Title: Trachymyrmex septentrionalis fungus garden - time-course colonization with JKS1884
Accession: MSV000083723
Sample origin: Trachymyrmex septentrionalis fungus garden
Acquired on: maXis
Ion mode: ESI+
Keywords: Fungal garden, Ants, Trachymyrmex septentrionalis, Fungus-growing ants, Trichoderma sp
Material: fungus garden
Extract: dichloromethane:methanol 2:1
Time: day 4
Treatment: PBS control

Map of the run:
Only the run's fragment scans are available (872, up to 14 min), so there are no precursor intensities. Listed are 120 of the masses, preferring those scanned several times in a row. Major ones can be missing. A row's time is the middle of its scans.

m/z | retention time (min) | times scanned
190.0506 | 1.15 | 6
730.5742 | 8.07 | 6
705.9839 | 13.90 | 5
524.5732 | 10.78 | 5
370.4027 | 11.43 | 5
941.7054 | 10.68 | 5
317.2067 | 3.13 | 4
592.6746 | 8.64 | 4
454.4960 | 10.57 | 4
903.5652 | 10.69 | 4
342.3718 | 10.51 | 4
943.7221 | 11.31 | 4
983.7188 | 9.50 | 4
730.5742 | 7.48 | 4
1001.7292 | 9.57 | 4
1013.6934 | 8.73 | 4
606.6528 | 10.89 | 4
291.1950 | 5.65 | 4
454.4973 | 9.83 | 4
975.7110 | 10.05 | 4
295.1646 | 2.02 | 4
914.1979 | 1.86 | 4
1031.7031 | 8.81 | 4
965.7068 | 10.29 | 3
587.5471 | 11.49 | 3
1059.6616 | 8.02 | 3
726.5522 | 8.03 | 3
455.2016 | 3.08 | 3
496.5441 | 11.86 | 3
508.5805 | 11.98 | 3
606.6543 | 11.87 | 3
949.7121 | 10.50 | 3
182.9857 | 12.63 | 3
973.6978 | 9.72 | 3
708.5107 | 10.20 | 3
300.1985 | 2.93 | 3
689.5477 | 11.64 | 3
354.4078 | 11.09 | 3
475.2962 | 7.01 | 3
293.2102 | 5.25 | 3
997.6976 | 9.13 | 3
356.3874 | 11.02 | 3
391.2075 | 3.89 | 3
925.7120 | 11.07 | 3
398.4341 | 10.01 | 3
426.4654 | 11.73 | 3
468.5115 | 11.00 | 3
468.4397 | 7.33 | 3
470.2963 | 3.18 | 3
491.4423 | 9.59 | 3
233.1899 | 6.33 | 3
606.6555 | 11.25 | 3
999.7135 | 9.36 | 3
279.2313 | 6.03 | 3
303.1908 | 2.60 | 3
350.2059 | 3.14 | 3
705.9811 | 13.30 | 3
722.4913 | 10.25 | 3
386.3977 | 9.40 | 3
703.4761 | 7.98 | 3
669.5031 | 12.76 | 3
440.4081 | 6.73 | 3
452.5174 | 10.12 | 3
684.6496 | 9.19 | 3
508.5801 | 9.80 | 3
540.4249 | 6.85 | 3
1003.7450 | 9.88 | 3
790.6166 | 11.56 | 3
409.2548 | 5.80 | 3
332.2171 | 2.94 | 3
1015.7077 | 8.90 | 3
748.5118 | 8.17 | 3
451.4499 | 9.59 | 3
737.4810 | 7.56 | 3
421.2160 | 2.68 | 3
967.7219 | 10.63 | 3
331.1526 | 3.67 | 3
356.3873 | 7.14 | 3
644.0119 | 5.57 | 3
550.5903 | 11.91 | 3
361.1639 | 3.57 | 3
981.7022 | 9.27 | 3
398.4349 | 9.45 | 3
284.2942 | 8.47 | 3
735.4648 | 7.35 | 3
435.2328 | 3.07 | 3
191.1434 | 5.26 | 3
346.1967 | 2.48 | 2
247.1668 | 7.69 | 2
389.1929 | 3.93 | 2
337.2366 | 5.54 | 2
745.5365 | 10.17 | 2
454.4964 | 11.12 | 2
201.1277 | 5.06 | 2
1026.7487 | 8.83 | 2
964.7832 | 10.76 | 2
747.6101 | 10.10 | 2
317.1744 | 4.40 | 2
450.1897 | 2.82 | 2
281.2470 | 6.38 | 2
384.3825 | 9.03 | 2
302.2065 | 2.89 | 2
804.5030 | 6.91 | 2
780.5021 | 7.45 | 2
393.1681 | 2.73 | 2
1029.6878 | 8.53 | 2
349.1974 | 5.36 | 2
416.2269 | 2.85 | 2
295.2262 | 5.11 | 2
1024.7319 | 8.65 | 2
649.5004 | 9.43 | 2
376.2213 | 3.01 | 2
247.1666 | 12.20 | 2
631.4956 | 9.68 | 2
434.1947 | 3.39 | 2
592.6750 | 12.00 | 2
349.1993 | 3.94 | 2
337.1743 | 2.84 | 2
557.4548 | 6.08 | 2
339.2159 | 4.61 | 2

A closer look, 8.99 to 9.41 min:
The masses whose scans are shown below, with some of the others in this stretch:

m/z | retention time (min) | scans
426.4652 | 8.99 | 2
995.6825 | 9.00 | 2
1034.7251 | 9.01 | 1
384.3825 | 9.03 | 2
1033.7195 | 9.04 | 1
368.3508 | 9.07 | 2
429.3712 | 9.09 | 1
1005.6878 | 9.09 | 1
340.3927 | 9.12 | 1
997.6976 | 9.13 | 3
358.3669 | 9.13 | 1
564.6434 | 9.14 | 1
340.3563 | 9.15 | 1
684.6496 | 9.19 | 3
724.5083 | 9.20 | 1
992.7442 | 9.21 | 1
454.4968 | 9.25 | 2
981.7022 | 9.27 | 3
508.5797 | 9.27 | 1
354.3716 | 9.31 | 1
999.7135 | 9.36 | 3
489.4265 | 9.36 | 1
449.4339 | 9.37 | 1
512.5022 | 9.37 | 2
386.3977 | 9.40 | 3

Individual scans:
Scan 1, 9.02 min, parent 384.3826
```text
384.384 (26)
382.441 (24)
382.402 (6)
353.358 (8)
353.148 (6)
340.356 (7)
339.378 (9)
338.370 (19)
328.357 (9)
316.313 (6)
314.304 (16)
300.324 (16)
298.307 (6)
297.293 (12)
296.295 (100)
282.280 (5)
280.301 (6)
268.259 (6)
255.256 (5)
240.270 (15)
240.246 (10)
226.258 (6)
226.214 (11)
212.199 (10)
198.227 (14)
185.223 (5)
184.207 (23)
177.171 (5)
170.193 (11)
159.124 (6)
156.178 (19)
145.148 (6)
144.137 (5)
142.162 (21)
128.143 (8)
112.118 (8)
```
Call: Best ion formula, uncertain: C24H50NO2+.

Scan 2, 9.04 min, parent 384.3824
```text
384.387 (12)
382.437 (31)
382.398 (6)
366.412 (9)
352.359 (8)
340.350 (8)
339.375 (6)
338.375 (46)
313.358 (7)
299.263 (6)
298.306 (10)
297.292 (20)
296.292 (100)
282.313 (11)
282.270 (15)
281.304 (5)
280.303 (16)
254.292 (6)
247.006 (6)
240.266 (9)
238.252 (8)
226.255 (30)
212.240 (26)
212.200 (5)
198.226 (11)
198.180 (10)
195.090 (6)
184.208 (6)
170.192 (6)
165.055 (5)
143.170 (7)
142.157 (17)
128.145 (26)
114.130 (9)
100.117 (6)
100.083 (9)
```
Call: Best ion formula, uncertain: C24H50NO2+. Much of the strong signal is not assigned to this ion.

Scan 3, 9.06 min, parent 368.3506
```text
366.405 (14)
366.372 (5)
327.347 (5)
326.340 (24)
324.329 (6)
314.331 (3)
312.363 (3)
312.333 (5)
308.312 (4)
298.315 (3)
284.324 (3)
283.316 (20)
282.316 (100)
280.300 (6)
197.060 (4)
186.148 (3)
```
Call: Composition C23H46NO2+; not identified further. A better scan would help confirm this.
Fragment ions:
280.300 = C19H38N+ (loss of C4H8O2)
282.316 = C19H40N+ (loss of C4H6O2)
324.329 = C21H42NO+ (loss of C2H4O)

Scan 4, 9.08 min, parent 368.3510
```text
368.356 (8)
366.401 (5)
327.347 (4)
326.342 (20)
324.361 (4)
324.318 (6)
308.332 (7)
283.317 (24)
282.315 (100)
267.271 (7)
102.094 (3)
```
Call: Composition C23H46NO2+; not identified further. A better scan would help confirm this.

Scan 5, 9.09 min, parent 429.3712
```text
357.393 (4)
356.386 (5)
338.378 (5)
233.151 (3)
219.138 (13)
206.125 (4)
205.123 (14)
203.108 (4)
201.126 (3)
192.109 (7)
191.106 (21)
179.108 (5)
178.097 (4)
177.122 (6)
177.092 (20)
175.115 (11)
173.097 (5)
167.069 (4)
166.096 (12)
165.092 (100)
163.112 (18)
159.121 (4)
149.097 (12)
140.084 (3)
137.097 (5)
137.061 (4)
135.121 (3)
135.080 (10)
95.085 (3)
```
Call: C29H49O2+; most likely C29H48O2 as [M+H]+. No structure assigned. Likely class: Prenol lipids.
Fragment ions:
137.097 = C9H13O+
149.097 = C10H13O+
163.112 = C11H15O+
165.092 = C10H13O2+
173.097 = C12H13O+
177.092 = C11H13O2+
179.108 = C11H15O2+
205.123 = C13H17O2+
219.138 = C14H19O2+

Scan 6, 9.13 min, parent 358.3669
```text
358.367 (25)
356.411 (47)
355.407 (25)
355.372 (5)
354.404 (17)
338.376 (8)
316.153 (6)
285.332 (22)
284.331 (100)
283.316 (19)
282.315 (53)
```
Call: Composition C22H48NO2+; not identified further. A better scan would help confirm this.

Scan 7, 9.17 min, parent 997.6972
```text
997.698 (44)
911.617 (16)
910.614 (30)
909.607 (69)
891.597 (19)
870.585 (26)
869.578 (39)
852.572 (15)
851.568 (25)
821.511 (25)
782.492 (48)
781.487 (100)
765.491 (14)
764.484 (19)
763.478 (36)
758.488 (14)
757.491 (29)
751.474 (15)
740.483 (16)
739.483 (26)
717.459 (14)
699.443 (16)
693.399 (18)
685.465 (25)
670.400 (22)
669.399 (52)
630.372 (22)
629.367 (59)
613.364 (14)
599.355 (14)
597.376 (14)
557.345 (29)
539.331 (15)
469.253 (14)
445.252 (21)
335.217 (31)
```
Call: Best ion formula, uncertain: C61H99NaO7P+. This ion alone may not settle the call.

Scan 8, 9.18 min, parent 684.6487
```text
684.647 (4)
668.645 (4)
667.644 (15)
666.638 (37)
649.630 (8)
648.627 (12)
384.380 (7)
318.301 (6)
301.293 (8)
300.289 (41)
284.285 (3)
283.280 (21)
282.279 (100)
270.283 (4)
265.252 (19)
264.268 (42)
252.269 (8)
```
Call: Best ion formula, uncertain: C42H86NO5+. A better scan would help confirm this.

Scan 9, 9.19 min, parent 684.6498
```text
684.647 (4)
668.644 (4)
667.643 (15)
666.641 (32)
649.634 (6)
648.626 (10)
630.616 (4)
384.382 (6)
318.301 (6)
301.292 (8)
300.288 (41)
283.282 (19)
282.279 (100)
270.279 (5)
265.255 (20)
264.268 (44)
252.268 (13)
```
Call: C42H86NO5+; most likely C42H85NO5 as [M+H]+. No structure assigned. A better scan would help confirm this.
Fragment ions:
264.268 = C18H34N+
265.255 = C18H33O+
282.279 = C18H36NO+
318.301 = C18H40NO3+
666.641 = C42H84NO4+ (loss of H2O)
684.647 = C42H86NO5+ (precursor)

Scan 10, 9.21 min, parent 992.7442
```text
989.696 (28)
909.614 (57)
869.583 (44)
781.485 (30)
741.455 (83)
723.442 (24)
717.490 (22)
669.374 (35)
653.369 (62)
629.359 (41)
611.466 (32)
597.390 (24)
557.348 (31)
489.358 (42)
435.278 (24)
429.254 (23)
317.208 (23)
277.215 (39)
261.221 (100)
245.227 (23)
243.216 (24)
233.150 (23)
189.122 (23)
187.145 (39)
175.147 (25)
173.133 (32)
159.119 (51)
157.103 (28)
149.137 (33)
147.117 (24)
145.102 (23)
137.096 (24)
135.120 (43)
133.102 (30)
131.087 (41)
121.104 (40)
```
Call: Best ion formula, uncertain: C61H103NO7P+.

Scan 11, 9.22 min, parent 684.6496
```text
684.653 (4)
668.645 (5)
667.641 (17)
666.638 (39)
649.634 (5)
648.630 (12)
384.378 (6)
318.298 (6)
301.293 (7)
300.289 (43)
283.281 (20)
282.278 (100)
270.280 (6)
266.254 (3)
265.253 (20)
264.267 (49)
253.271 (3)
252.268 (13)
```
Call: Composition C42H86NO5+; not identified further. A better scan would help confirm this.

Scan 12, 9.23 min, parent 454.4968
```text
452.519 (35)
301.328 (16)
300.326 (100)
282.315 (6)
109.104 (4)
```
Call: Best ion formula, uncertain: C30H64NO+.
Fragment ions:
282.315 = C19H40N+
300.326 = C19H42NO+

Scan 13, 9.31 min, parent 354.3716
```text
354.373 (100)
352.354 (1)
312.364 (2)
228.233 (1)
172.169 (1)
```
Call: Composition C23H48NO+; not identified further.
Fragment ions:
228.233 = C14H30NO+
312.364 = C21H46N+ (loss of C2H2O)
354.373 = C23H48NO+ (precursor)

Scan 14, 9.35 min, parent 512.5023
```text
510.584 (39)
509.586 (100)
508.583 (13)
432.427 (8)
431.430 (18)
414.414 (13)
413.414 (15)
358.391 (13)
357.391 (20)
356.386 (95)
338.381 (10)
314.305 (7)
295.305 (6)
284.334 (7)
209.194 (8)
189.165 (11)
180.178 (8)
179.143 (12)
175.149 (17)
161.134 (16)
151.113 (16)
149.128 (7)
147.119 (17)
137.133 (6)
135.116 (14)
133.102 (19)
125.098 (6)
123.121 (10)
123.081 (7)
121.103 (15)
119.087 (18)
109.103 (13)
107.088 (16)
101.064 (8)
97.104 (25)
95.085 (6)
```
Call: Composition C32H66NO3+; not identified further. A better scan would help confirm this. Much of the strong signal is not assigned to this ion.

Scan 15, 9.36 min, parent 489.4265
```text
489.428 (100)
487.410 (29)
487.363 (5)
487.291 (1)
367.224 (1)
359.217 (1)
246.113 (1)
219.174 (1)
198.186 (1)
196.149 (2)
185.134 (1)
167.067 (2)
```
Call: Best ion formula, uncertain: C30H58NaO3+. This ion alone may not settle the call.

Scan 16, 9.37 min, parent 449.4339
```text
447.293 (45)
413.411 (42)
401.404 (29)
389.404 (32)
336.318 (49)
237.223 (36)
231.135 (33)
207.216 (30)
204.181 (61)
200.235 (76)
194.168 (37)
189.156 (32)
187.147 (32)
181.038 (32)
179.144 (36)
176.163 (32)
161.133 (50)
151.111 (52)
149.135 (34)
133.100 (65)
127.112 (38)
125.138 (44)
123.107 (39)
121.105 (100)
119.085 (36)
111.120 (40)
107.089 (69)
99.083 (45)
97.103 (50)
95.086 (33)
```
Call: Best ion formula, uncertain: C30H57O2+. This ion alone may not settle the call. Much of the strong signal is not assigned to this ion.

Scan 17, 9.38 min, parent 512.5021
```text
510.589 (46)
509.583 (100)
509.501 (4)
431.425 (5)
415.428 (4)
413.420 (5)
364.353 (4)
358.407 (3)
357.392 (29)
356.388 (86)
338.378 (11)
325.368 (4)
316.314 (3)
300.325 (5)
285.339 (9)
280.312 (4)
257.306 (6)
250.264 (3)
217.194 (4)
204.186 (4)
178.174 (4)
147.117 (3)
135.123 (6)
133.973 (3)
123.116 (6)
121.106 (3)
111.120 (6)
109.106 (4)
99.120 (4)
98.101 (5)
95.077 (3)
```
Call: Composition C32H66NO3+; not identified further. A better scan would help confirm this. Much of the strong signal is not assigned to this ion.

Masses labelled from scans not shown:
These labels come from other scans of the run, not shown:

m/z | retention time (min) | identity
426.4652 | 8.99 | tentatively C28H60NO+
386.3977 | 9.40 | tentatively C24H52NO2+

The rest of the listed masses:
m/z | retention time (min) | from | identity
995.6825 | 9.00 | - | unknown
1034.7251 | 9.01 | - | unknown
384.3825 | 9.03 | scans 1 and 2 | tentatively C24H50NO2+
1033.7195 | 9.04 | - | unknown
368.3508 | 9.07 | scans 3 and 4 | probably C23H46NO2+
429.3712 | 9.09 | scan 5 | probably C29H48O2 [M+H]+
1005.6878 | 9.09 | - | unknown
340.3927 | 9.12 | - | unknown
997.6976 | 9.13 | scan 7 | tentatively C61H99NaO7P+
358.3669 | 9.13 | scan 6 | probably C22H48NO2+
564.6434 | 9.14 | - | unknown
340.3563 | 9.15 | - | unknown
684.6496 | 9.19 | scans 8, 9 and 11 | probably C42H85NO5 [M+H]+
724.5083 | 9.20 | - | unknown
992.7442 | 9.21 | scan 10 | tentatively C61H103NO7P+
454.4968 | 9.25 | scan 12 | tentatively C30H64NO+
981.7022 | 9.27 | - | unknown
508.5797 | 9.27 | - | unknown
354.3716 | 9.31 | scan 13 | C23H48NO+
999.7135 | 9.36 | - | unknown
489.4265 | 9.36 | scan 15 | tentatively C30H58NaO3+
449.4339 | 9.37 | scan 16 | tentatively C30H57O2+ (the spectrum may be mixed)
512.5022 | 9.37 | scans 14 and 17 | probably C32H66NO3+ (the spectrum may be mixed)